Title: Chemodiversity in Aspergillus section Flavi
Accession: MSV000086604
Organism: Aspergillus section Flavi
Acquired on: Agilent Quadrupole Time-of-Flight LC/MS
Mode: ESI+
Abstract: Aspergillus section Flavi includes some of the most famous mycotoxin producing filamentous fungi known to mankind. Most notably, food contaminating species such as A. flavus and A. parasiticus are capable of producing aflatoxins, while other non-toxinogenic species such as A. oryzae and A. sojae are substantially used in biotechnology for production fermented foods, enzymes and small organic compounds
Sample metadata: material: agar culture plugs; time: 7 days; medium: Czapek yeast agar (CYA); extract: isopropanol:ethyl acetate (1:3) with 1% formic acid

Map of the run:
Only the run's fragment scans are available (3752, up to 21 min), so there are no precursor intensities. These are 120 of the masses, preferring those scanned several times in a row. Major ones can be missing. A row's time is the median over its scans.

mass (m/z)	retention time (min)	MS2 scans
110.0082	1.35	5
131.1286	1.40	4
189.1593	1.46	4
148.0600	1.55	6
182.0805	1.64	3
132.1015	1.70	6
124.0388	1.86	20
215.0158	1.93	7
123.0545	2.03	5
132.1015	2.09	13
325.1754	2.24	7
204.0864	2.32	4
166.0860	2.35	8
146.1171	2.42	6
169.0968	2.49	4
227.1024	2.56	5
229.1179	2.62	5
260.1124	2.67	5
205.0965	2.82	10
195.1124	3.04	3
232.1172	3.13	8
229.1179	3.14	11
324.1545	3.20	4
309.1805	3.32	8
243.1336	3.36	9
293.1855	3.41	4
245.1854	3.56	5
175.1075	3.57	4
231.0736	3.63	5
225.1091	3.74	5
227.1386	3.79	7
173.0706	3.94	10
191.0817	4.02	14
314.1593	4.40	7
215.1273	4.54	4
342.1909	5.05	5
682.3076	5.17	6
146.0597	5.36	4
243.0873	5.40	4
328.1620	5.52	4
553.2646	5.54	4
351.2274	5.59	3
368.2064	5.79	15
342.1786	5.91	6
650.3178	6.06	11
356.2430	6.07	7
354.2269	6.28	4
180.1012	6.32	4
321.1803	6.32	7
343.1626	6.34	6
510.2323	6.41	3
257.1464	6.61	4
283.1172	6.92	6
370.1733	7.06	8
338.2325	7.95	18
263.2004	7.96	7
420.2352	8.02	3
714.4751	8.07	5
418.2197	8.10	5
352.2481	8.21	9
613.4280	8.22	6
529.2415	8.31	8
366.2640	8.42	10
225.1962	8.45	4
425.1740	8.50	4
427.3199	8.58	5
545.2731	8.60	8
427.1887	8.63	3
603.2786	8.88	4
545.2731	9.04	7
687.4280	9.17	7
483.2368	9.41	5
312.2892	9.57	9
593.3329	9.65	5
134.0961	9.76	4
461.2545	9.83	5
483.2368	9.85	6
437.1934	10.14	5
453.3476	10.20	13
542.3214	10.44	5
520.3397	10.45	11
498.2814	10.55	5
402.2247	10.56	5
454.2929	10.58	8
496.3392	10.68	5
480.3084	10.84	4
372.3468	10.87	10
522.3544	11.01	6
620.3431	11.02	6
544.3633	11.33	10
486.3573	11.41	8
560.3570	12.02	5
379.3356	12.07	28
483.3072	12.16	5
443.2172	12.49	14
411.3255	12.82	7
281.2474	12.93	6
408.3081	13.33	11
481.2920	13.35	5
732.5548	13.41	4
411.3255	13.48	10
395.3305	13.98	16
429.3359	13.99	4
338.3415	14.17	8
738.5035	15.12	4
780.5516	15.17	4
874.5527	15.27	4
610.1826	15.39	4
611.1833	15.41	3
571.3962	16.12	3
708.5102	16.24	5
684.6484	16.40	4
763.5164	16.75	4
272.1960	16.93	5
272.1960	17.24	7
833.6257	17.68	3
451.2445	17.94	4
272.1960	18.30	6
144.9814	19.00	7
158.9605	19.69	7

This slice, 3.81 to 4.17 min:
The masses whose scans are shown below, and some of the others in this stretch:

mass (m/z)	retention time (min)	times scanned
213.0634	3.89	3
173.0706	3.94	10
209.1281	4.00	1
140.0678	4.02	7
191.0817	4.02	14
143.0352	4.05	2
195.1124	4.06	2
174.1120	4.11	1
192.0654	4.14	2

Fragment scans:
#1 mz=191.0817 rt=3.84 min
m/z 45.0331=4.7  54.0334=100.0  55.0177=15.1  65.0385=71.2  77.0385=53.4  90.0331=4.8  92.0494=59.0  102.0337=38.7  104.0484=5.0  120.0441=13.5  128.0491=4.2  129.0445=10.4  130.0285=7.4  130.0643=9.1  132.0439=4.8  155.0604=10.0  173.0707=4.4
Tentative: 2-[(1S)-1-hydroxyethyl]-1H-quinazolin-4-one (C10H10N2O2, [M+H]+), c1cccc2c(=O)nc(C(C)O)[nH]c12, or a close isomer. (Diazanaphthalenes).
Peak assignments:
45.0331 C2H5O+
54.0334 C3H4N+
55.0177 C3H3O+
65.0385 C5H5+
77.0385 C6H5+
90.0331 C6H4N+
92.0494 C6H6N+ (C4H5NO2 lost)
102.0337 C7H4N+ (C3H7NO2 lost)
104.0484 C7H6N+ (C3H5NO2 lost)
120.0441 C7H6NO+ (C3H5NO lost)
128.0491 C9H6N+ (CH5NO2 lost)
129.0445 C8H5N2+ (C2H6O2 lost)
130.0643 C9H8N+ (CH3NO2 lost)
132.0439 C8H6NO+ (C2H5NO lost)
155.0604 C10H7N2+ (2 H2O lost)
173.0707 C10H9N2O+ (H2O lost)

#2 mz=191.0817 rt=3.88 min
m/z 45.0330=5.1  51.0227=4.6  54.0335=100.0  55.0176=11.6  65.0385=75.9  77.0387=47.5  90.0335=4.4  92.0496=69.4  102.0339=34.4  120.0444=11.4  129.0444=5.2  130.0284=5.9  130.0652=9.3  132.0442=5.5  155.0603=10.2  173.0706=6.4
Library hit: 2-[(1S)-1-hydroxyethyl]-1H-quinazolin-4-one; C10H10N2O2; [M+H]+; CC(O)c1nc(=O)c2ccccc2[nH]1. Class: Organoheterocyclic compounds > Diazanaphthalenes.
Peak assignments:
45.0330 C2H5O+
51.0227 C4H3+
54.0335 C3H4N+
55.0176 C3H3O+
65.0385 C5H5+
77.0387 C6H5+ phenyl
90.0335 C6H4N+
92.0496 C6H6N+ (C4H5NO2 lost)
102.0339 C7H4N+ (C3H7NO2 lost)
120.0444 C7H6NO+ (C3H5NO lost)
129.0444 C8H5N2+ (C2H6O2 lost)
130.0652 C9H8N+ (CH3NO2 lost)
132.0442 C8H6NO+ (C2H5NO lost)
155.0603 C10H7N2+ (2 H2O lost)
173.0706 C10H9N2O+ (H2O lost)

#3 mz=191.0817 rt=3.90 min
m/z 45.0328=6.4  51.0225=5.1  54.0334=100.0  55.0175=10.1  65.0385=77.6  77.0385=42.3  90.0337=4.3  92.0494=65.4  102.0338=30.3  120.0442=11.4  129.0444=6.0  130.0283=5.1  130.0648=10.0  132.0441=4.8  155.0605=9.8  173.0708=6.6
Putatively 2-[(1S)-1-hydroxyethyl]-1H-quinazolin-4-one (C10H10N2O2, [M+H]+): CC(O)c1nc(=O)c2ccccc2[nH]1. Belongs to Organoheterocyclic compounds / Diazanaphthalenes.
Peak assignments:
45.0328 C2H5O+
51.0225 C4H3+
54.0334 C3H4N+
55.0175 C3H3O+
65.0385 C5H5+
77.0385 C6H5+ phenyl
90.0337 C6H4N+
92.0494 C6H6N+ (C4H5NO2 lost)
102.0338 C7H4N+ (C3H7NO2 lost)
120.0442 C7H6NO+ (C3H5NO lost)
129.0444 C8H5N2+ (C2H6O2 lost)
130.0648 C9H8N+ (CH3NO2 lost)
132.0441 C8H6NO+ (C2H5NO lost)
155.0605 C10H7N2+ (2 H2O lost)
173.0708 C10H9N2O+ (H2O lost)

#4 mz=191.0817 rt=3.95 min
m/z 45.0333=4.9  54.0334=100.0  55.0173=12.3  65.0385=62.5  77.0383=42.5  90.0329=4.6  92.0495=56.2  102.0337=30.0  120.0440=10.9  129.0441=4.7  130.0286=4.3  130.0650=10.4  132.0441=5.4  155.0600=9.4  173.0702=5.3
Tentative: 2-[(1S)-1-hydroxyethyl]-1H-quinazolin-4-one (C10H10N2O2, [M+H]+), c1cccc2c(=O)nc(C(C)O)[nH]c12, or a close isomer. Compound class: Organoheterocyclic compounds > Diazanaphthalenes.
Peak assignments:
45.0333 C2H5O+
54.0334 C3H4N+
55.0173 C3H3O+
65.0385 C5H5+
77.0383 C6H5+
90.0329 C6H4N+
92.0495 C6H6N+ (C4H5NO2 lost)
102.0337 C7H4N+ (C3H7NO2 lost)
120.0440 C7H6NO+ (C3H5NO lost)
129.0441 C8H5N2+ (C2H6O2 lost)
130.0650 C9H8N+ (CH3NO2 lost)
132.0441 C8H6NO+ (C2H5NO lost)
155.0600 C10H7N2+ (2 H2O lost)
173.0702 C10H9N2O+ (H2O lost)

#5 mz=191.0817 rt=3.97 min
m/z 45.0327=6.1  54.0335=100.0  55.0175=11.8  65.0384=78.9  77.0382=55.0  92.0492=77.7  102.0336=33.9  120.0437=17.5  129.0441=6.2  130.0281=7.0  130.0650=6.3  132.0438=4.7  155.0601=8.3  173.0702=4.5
Level 3: C10H10N2O2 | [M+H]+ | 2-[(1S)-1-hydroxyethyl]-1H-quinazolin-4-one or isomer | c1cccc2[nH]c(C(C)O)nc(=O)c12.
Peak assignments:
45.0327 C2H5O+
54.0335 C3H4N+
55.0175 C3H3O+
65.0384 C5H5+
77.0382 C6H5+
92.0492 C6H6N+ (C4H5NO2 lost)
102.0336 C7H4N+ (C3H7NO2 lost)
120.0437 C7H6NO+ (C3H5NO lost)
129.0441 C8H5N2+ (C2H6O2 lost)
130.0650 C9H8N+ (CH3NO2 lost)
132.0438 C8H6NO+ (C2H5NO lost)
155.0601 C10H7N2+ (2 H2O lost)
173.0702 C10H9N2O+ (H2O lost)

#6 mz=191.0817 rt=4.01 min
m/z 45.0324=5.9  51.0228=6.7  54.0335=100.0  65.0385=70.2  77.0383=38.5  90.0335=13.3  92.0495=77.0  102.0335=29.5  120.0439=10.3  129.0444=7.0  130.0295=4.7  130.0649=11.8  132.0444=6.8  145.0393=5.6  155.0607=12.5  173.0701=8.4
Formula C10H10N2O2, ion [M+H]+. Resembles 2-[(1S)-1-hydroxyethyl]-1H-quinazolin-4-one (CC(O)c1nc(=O)c2ccccc2[nH]1) but not peak for peak; possibly an isomer. Belongs to Diazanaphthalenes.
Peak assignments:
45.0324 C2H5O+
51.0228 C4H3+
54.0335 C3H4N+
65.0385 C5H5+
77.0383 C6H5+
90.0335 C6H4N+
92.0495 C6H6N+ (C4H5NO2 lost)
102.0335 C7H4N+ (C3H7NO2 lost)
120.0439 C7H6NO+ (C3H5NO lost)
129.0444 C8H5N2+ (C2H6O2 lost)
130.0649 C9H8N+ (CH3NO2 lost)
132.0444 C8H6NO+ (C2H5NO lost)
145.0393 C8H5N2O+ (C2H6O lost)
155.0607 C10H7N2+ (2 H2O lost)
173.0701 C10H9N2O+ (H2O lost)

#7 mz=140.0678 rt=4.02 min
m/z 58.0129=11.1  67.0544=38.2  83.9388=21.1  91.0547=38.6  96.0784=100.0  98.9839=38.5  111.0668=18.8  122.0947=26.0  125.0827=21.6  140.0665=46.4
Ion formula probably C5H11NNaO2+. A better scan would help confirm this.

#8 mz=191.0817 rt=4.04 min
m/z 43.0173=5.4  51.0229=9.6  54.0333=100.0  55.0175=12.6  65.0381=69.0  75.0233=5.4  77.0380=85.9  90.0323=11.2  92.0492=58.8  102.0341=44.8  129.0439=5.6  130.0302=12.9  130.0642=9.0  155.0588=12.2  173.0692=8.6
[M+H]+ of C10H10N2O2. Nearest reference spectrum 2-[(1S)-1-hydroxyethyl]-1H-quinazolin-4-one, [nH]1c(C(C)O)nc(=O)c2ccccc12; the fit is partial, so an isomer is as likely.
Peak assignments:
43.0173 C2H3O+
51.0229 C4H3+
54.0333 C3H4N+
55.0175 C3H3O+
65.0381 C5H5+
77.0380 C6H5+
92.0492 C6H6N+ (C4H5NO2 lost)
102.0341 C7H4N+ (C3H7NO2 lost)
129.0439 C8H5N2+ (C2H6O2 lost)
130.0642 C9H8N+ (CH3NO2 lost)

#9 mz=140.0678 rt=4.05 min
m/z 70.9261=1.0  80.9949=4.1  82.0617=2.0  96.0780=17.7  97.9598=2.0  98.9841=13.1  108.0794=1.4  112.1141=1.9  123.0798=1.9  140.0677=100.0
Ion C5H11NNaO2+, likely [M+Na]+ of C5H11NO2; structure open. A better scan would help confirm this. (p = 0.73).
Peak assignments:
80.9949 C2H2NaO2+ (C3H9N lost)
82.0617 C3H9NNa+ (C2H2O2 lost)
96.0780 C4H11NNa+ (CO2 lost)
140.0677 C5H11NNaO2+ precursor
Chance of each structure for C5H11NO2 [M+Na]+:
VALINE, CC(C)C(N)C(=O)O 0.15
none of these 0.85

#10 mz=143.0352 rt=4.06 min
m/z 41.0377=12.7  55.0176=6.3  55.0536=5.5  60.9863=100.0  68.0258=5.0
Low-mass fragments fit 55.0536 C4H7+, 55.0176 C3H3O+, 41.0377 C3H5+.

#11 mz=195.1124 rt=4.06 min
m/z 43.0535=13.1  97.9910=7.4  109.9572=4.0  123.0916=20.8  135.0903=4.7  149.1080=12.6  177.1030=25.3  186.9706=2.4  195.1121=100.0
Ion C10H15N2O2+, likely [M+H]+ of C10H14N2O2; structure open.

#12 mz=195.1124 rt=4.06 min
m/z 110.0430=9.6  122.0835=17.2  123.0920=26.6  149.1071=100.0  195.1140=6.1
Ion C10H15N2O2+, likely [M+H]+ of C10H14N2O2; structure open. (p = 0.92).
Peak assignments:
122.0835 C7H10N2+•
123.0920 C7H11N2+ (C3H4O2 lost)
149.1071 C9H13N2+ (CH2O2 lost)
195.1140 C10H15N2O2+ precursor
Chance of each structure for C10H14N2O2 [M+H]+:
4-(5,6-dimethylpyrazin-2-yl)butanoic acid, Cc1ncc(CCCC(=O)O)nc1C 0.10
Cc1cnc(C)c(CCCC(=O)O)n1 (in silico) 0.07
Cc1cnc(CCCC(=O)O)c(C)n1 (in silico) 0.04
none of these 0.79

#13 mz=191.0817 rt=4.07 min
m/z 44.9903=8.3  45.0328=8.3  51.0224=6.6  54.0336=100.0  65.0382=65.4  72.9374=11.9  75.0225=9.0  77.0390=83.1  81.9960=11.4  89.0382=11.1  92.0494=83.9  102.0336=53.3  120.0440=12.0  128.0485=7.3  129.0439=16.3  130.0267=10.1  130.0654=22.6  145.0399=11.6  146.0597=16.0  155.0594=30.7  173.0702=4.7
Level 3: C10H10N2O2 | [M+H]+ | 2-[(1S)-1-hydroxyethyl]-1H-quinazolin-4-one or isomer | CC(O)c1nc(=O)c2ccccc2[nH]1.
Peak assignments:
45.0328 C2H5O+
51.0224 C4H3+
54.0336 C3H4N+
65.0382 C5H5+
77.0390 C6H5+
92.0494 C6H6N+ (C4H5NO2 lost)
102.0336 C7H4N+ (C3H7NO2 lost)
120.0440 C7H6NO+ (C3H5NO lost)
128.0485 C9H6N+ (CH5NO2 lost)
129.0439 C8H5N2+ (C2H6O2 lost)
130.0654 C9H8N+ (CH3NO2 lost)
145.0399 C8H5N2O+ (C2H6O lost)
146.0597 C9H8NO+ (CH3NO lost)
155.0594 C10H7N2+ (2 H2O lost)
173.0702 C10H9N2O+ (H2O lost)

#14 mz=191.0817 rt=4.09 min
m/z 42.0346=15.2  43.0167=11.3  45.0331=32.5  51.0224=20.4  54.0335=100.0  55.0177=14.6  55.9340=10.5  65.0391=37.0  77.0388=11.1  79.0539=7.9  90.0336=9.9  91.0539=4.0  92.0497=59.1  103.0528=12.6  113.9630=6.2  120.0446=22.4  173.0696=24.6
[M+H]+ of C10H10N2O2. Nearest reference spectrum 2-[(1S)-1-hydroxyethyl]-1H-quinazolin-4-one, CC(O)c1nc(=O)c2ccccc2[nH]1; the fit is partial, so an isomer is as likely. (Organoheterocyclic compounds / Diazanaphthalenes).
Peak assignments:
45.0331 C2H5O+
51.0224 C4H3+
54.0335 C3H4N+
55.0177 C3H3O+
65.0391 C5H5+
77.0388 C6H5+
90.0336 C6H4N+
92.0497 C6H6N+ (C4H5NO2 lost)
120.0446 C7H6NO+ (C3H5NO lost)
173.0696 C10H9N2O+ (H2O lost)

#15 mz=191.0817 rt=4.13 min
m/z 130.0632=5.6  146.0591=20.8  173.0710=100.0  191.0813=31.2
Ion C10H11N2O2+, likely [M+H]+ of C10H10N2O2; structure open. (p = 0.95).
Peak assignments:
146.0591 C9H8NO+ (CH3NO lost)
173.0710 C10H9N2O+ (H2O lost)
191.0813 C10H11N2O2+ precursor
Chance of each structure for C10H10N2O2 [M+H]+:
Procodazole, O=C(O)CCc1nc2ccccc2[nH]1 0.14
none of these 0.86

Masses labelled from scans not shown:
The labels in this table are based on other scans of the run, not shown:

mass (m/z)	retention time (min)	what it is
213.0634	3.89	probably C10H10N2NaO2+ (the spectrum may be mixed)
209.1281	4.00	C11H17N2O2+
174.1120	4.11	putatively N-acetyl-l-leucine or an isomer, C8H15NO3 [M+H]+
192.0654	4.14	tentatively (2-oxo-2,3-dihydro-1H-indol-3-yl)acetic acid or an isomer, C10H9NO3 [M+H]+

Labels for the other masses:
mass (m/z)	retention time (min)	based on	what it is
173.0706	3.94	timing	probably [M+H-H2O]+ of the molecule that gives 191.0817 (putatively 2-[(1S)-1-hydroxyethyl]-1H-quinazolin-4-one)
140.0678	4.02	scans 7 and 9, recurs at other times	probably C5H11NO2 [M+Na]+ (perhaps background, or a peak's tail)
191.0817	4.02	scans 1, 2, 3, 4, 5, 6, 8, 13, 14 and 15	putatively 2-[(1S)-1-hydroxyethyl]-1H-quinazolin-4-one, C10H10N2O2 [M+H]+
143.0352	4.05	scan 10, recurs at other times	no label (perhaps background, or a peak's tail)
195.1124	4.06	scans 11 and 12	probably C10H14N2O2 [M+H]+

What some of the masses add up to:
- At 4.02 min, 2 masses probably come from one molecule, putatively 2-[(1S)-1-hydroxyethyl]-1H-quinazolin-4-one (C10H10N2O2): 191.0817 [M+H]+ and 173.0706 [M+H-H2O]+.